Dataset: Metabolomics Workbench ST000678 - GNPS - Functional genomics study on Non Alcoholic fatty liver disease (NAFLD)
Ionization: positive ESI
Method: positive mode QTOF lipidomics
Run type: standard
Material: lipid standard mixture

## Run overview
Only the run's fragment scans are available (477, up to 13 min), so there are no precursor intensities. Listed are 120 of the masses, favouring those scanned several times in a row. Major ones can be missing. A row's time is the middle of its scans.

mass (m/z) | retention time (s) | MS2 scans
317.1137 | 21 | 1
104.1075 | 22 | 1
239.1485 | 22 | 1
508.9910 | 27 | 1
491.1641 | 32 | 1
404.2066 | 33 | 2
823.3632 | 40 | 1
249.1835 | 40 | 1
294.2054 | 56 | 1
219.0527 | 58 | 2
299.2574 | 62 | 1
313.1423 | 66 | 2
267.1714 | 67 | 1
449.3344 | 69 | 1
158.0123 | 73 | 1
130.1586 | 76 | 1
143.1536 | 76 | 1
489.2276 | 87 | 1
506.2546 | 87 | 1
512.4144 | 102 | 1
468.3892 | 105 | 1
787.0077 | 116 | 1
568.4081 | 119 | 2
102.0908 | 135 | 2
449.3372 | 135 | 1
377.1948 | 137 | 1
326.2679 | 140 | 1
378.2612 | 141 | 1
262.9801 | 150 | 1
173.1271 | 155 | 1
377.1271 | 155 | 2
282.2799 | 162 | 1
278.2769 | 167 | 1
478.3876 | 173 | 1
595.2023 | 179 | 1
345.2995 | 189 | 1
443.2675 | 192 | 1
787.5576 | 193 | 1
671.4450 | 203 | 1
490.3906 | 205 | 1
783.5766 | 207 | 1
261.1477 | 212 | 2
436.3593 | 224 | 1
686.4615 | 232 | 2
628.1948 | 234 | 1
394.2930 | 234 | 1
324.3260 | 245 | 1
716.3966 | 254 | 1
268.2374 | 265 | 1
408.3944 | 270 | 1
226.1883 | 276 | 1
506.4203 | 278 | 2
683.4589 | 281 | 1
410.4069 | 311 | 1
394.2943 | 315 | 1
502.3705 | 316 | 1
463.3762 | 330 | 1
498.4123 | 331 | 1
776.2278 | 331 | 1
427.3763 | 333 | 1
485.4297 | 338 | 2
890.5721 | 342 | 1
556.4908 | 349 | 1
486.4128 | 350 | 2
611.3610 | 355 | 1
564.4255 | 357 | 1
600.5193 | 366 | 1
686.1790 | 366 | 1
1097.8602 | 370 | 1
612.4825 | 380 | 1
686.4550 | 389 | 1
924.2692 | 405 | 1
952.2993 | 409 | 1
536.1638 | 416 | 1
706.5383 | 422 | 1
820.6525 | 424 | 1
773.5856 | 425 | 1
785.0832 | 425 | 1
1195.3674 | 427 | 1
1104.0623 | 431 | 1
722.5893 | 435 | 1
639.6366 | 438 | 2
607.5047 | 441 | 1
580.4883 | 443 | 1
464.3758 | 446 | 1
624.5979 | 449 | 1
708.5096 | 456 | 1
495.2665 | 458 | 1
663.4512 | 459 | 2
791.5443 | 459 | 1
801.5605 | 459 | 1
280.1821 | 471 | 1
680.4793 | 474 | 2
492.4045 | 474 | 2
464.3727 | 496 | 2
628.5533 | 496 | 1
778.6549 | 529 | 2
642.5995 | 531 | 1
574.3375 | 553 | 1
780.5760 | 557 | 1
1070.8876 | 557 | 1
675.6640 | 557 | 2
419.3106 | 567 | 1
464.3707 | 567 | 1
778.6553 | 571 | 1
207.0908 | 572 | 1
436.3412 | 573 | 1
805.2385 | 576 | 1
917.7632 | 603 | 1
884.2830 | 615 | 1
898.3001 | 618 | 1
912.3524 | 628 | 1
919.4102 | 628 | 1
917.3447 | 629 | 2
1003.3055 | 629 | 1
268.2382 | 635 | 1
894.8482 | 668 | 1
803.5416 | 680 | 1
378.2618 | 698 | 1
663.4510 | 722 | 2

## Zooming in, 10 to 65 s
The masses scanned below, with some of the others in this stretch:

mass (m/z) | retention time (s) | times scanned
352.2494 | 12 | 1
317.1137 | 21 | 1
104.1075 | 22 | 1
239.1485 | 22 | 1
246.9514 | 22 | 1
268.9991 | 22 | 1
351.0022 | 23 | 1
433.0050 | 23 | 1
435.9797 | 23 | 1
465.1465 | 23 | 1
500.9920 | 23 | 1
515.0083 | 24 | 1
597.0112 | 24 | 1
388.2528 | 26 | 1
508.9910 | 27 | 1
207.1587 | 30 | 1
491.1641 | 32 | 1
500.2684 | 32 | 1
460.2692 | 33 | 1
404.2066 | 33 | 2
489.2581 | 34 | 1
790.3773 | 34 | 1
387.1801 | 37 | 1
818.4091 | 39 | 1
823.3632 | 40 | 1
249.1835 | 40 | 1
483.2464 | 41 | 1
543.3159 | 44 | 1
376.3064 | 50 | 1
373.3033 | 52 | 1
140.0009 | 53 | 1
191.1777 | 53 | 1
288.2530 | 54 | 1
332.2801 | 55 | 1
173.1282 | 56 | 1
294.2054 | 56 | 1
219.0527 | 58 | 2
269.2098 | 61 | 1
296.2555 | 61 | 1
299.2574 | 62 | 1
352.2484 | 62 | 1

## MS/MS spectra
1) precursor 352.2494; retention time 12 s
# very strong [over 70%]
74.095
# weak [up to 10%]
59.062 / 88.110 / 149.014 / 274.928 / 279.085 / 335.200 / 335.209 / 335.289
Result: The ion is C20H34NO4+. A better scan would help confirm this.
Peaks:
  74.095: C4H12N+

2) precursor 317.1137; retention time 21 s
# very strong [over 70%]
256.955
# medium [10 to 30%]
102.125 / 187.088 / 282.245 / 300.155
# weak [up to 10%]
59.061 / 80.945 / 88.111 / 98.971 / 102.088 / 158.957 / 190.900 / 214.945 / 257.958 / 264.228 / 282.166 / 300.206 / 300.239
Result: Fragments with one fitting formula: 88.111 C5H14N+, 59.061 C2H7N2+. No confident formula. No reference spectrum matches.

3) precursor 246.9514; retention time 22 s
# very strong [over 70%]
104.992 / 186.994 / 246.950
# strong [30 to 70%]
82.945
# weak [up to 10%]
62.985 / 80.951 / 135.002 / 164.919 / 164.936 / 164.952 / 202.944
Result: Likely metal adduct ion.

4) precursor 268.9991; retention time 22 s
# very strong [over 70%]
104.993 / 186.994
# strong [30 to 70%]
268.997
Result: Likely salt cluster ion: C6H9O6Na4+.

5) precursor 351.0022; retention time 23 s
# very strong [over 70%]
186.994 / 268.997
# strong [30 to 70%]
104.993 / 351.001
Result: Likely salt cluster ion: C8H12O8Na5+.

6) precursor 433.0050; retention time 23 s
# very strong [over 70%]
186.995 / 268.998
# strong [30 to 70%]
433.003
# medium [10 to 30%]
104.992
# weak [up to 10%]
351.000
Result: Likely salt cluster ion: C10H15O10Na6+.

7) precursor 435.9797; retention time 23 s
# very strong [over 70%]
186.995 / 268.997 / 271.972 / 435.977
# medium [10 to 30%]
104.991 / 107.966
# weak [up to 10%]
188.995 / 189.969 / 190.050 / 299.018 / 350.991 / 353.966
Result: Likely salt cluster ion: C8H12NO11Na6+.

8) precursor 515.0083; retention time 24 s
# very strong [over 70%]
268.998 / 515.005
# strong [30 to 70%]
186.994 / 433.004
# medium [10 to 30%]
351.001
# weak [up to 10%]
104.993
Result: Likely salt cluster ion: C12H18O12Na7+.

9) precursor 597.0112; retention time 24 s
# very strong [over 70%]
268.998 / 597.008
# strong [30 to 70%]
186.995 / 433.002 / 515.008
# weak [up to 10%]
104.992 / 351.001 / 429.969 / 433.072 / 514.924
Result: Likely salt cluster ion: C14H21O14Na8+.

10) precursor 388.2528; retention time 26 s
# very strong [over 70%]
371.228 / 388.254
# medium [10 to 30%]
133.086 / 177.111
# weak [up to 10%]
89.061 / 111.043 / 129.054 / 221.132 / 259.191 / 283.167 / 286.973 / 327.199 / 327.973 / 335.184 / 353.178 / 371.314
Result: [M+NH4]+ of C16H34O9, probably Octaethylene glycol, OCCOCCOCCOCCOCCOCCOCCOCCO.
Peaks:
  89.061: C4H9O2+ from *CCOCCO
  129.054: C6H9O3+
  133.086: C6H13O3+ from *CCOCCOCCO
  177.111: C8H17O4+ from *CCOCCOCCOCCO
  371.228: C16H35O9+ loss of NH3
  388.254: precursor
Ranked candidates for C16H34O9 [M+NH4]+:
  Octaethylene glycol, OCCOCCOCCOCCOCCOCCOCCOCCO: 88%
  not listed: 12%

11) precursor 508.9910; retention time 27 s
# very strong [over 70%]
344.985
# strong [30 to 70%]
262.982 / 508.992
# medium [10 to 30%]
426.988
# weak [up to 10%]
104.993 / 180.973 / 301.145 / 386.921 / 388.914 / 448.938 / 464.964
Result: Likely inorganic or metal-containing ion.

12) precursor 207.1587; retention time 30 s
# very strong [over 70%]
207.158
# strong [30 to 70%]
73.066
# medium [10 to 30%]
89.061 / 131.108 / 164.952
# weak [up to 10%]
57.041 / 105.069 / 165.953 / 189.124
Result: C10H23O4+; most likely C10H22O4 as [M+H]+. No structure assigned.
Peaks:
  73.066: C4H9O+ loss of C6H14O3
  89.061: C4H9O2+ loss of C6H14O2
  105.069: C8H9+
  131.108: C7H15O2+ loss of C3H8O2
  207.158: precursor
Ranked candidates for C10H22O4 [M+H]+:
  COCC(C)OCC(C)OCC(C)O: 8%
  3-[3-(3-methoxypropoxy)propoxy]propan-1-ol, COCCCOCCCOCCCO: 6%
  not listed: 86%

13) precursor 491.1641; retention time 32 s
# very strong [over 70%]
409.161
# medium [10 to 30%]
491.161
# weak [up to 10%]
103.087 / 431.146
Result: Candidate ion formulas, none certain: C23H27N2O10+, score 0.12. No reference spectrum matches.

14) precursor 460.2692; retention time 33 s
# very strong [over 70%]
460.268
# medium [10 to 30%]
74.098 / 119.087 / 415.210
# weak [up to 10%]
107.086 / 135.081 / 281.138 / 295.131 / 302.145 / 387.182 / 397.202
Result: Tentative composition C26H38NO6+.
Peaks:
  74.098: C4H12N+
  107.086: C8H11+
  119.087: C9H11+
  135.081: C9H11O+
  281.138: C15H21O5+ loss of C11H17NO
  387.182: C22H27O6+ loss of C4H11N
  397.202: C24H29O5+
  415.210: C24H31O6+ loss of C2H7N
  460.268: precursor

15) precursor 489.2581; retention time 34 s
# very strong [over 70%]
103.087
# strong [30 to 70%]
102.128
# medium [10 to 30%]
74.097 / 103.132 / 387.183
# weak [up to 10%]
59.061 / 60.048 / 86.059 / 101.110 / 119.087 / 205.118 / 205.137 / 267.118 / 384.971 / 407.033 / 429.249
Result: Fragments with one fitting formula: 103.087 C4H11N2O+, 102.128 C6H16N+, 86.059 C4H8NO+, 74.097 C4H12N+, 59.061 C2H7N2+. No confident formula. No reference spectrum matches.

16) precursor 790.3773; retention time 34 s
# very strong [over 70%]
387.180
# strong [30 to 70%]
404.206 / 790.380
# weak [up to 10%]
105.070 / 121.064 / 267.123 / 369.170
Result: C44H56NO12+; most likely C22H26O6 as [2M+NH4]+. No structure assigned. Another ion of the same compound would help confirm this.
Peaks:
  105.070: C8H9+
  267.123: C14H19O5+
  387.180: C22H27O6+
  404.206: C22H30NO6+
  790.380: precursor

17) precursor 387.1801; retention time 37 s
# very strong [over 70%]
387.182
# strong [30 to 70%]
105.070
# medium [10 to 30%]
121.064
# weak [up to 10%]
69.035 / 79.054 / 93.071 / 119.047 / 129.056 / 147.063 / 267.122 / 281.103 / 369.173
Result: Comes out with scan 16, and the two masses fit one molecule, C22H26O6, as [2M+NH4]+ there and [M+H]+ here. Tentatively Cc1ccc(C2OC3COC(c4ccc(C)cc4)OC3C(C(O)CO)O2)cc1 (C22H26O6, [M+H]+).
Peaks:
  105.070: C8H9+
  121.064: C8H9O+
  267.122: C14H19O5+ loss of C8H8O
  281.103: C14H17O6+ loss of C8H10
  369.173: C22H25O5+ loss of H2O
  387.182: precursor
Ranked candidates for C22H26O6 [M+H]+:
  Cc1ccc(C2OC3COC(c4ccc(C)cc4)OC3C(C(O)CO)O2)cc1: 56%
  Cc1ccccc1C1(C)OC2COC(c3ccccc3)OC2C(C(O)CO)O1: 4%
  Cc1ccc(C2OCC(C3OC(c4ccc(C)cc4)OC3C(O)CO)O2)cc1: 4%
  Cc1cccc(C2OC3COC(c4cccc(C)c4)OC3C(C(O)CO)O2)c1: 3%
  not listed: 33%

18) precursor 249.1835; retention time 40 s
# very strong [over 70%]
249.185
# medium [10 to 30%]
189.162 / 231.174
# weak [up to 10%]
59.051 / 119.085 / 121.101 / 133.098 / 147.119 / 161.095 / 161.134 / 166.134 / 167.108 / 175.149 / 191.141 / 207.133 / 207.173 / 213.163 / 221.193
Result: C16H25O2+; most likely C16H24O2 as [M+H]+. No structure assigned.
Peaks:
  119.085: C9H11+ loss of C7H14O2
  121.101: C9H13+ loss of C7H12O2
  161.095: C11H13O+ loss of C5H12O
  161.134: C12H17+ loss of C4H8O2
  167.108: C10H15O2+ loss of C6H10
  175.149: C13H19+ loss of C3H6O2
  189.162: C14H21+ loss of C2H4O2
  191.141: C13H19O+ loss of C3H6O
  207.173: C14H23O+ loss of C2H2O
  213.163: C16H21+ loss of 2 H2O
  231.174: C16H23O+ loss of H2O
  249.185: precursor

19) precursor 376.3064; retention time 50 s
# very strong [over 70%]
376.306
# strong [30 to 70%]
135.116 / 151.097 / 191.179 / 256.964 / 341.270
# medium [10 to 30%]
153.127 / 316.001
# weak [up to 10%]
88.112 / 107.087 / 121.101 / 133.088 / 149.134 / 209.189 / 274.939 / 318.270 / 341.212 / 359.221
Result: Tentative composition C20H42NO5+.
Peaks:
  107.087: C8H11+
  121.101: C9H13+
  135.116: C10H15+
  149.134: C11H17+
  151.097: C6H15O4+
  153.127: C10H17O+
  191.179: C14H23+
  341.270: C20H37O4+ loss of H2O + NH3
  376.306: precursor

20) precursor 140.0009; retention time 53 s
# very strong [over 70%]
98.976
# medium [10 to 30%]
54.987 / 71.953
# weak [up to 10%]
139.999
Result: Likely inorganic or metal-containing ion.

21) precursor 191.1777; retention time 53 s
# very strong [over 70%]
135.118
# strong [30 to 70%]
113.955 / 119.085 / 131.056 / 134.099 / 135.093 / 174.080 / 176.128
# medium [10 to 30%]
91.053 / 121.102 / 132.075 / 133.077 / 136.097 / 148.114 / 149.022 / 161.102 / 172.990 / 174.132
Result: Tentative composition C14H23+. A better scan would help confirm this.

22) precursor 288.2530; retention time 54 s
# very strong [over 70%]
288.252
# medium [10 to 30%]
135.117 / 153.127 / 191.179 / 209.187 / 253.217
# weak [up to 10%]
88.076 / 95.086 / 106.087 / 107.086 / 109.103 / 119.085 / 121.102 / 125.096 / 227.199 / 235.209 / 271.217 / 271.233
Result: The ion is C16H34NO3+.
Peaks:
  95.086: C7H11+
  107.086: C8H11+
  109.103: C8H13+
  119.085: C9H11+
  121.102: C9H13+
  125.096: C8H13O+
  135.117: C10H15+
  153.127: C10H17O+
  191.179: C14H23+
  227.199: C14H27O2+ loss of C2H7NO
  253.217: C16H29O2+ loss of H2O + NH3
  288.252: precursor

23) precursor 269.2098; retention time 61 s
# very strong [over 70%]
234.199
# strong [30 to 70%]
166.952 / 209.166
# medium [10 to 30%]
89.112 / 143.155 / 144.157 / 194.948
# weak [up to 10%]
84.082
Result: Tentative composition C16H29O3+. A better scan would help confirm this.

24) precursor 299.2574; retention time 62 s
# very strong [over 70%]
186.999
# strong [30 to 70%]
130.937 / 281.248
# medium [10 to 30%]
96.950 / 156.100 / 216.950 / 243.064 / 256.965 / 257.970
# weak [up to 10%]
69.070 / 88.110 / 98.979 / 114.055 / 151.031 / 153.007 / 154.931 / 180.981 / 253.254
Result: Tentative composition C18H35O3+. A better scan would help confirm this. Some main peaks are unassigned, so the spectrum may be mixed.

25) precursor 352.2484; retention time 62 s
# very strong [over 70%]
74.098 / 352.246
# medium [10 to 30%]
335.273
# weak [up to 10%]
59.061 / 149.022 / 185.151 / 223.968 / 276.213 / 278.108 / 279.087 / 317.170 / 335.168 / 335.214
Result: Tentative composition C20H34NO4+. A better scan would help confirm this.
Peaks:
  74.098: C4H12N+
  352.246: precursor

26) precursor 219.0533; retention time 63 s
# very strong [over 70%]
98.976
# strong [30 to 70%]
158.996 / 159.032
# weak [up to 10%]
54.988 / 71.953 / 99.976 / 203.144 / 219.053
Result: Likely metal adduct ion.

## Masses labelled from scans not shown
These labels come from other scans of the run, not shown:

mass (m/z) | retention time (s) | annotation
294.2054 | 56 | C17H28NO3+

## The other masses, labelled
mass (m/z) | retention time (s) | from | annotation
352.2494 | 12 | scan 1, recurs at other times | probably C20H34NO4+ (perhaps background, or a peak's tail)
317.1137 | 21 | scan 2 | unknown
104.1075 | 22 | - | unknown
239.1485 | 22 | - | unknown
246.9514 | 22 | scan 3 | probably a metal adduct ion
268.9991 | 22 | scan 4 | probably a salt cluster ion
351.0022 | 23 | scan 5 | probably a salt cluster ion
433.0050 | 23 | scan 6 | probably a salt cluster ion
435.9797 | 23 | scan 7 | probably a salt cluster ion
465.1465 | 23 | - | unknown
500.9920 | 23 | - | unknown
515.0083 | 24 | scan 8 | probably a salt cluster ion
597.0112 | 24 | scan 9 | probably a salt cluster ion
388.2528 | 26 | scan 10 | likely Octaethylene glycol, C16H34O9 [M+NH4]+, usually a lab contaminant
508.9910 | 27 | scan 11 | probably an inorganic or metal-containing ion
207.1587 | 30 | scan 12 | probably C10H22O4 [M+H]+
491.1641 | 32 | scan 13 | unknown
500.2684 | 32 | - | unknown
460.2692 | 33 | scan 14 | tentatively C26H38NO6+
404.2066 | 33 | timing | probably [M+NH4]+ of the molecule that gives 387.1801 (C22H26O6)
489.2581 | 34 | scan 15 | unknown
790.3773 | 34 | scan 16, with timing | probably [2M+NH4]+ of the molecule that gives 387.1801 (C22H26O6)
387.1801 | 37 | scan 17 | tentatively Cc1ccc(C2OC3COC(c4ccc(C)cc4)OC3C(C(O)CO)O2)cc1, C22H26O6 [M+H]+
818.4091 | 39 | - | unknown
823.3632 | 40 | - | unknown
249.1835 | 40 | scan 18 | probably C16H24O2 [M+H]+
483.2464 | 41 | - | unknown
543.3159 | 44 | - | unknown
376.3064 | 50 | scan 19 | tentatively C20H42NO5+
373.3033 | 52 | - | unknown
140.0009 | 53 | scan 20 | probably an inorganic or metal-containing ion
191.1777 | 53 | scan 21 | tentatively C14H23+
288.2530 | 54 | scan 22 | C16H34NO3+
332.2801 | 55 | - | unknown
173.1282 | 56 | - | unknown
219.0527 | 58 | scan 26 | probably a metal adduct ion
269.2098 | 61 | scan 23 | tentatively C16H29O3+
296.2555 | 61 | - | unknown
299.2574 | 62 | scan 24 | tentatively C18H35O3+ (the spectrum may be mixed)
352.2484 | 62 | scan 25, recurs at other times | tentatively C20H34NO4+ (perhaps background, or a peak's tail)

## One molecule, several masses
- At 37 s, 3 masses probably come from one molecule, tentatively Cc1ccc(C2OC3COC(c4ccc(C)cc4)OC3C(C(O)CO)O2)cc1 (C22H26O6): 387.1801 [M+H]+, 404.2066 [M+NH4]+ and 790.3773 [2M+NH4]+.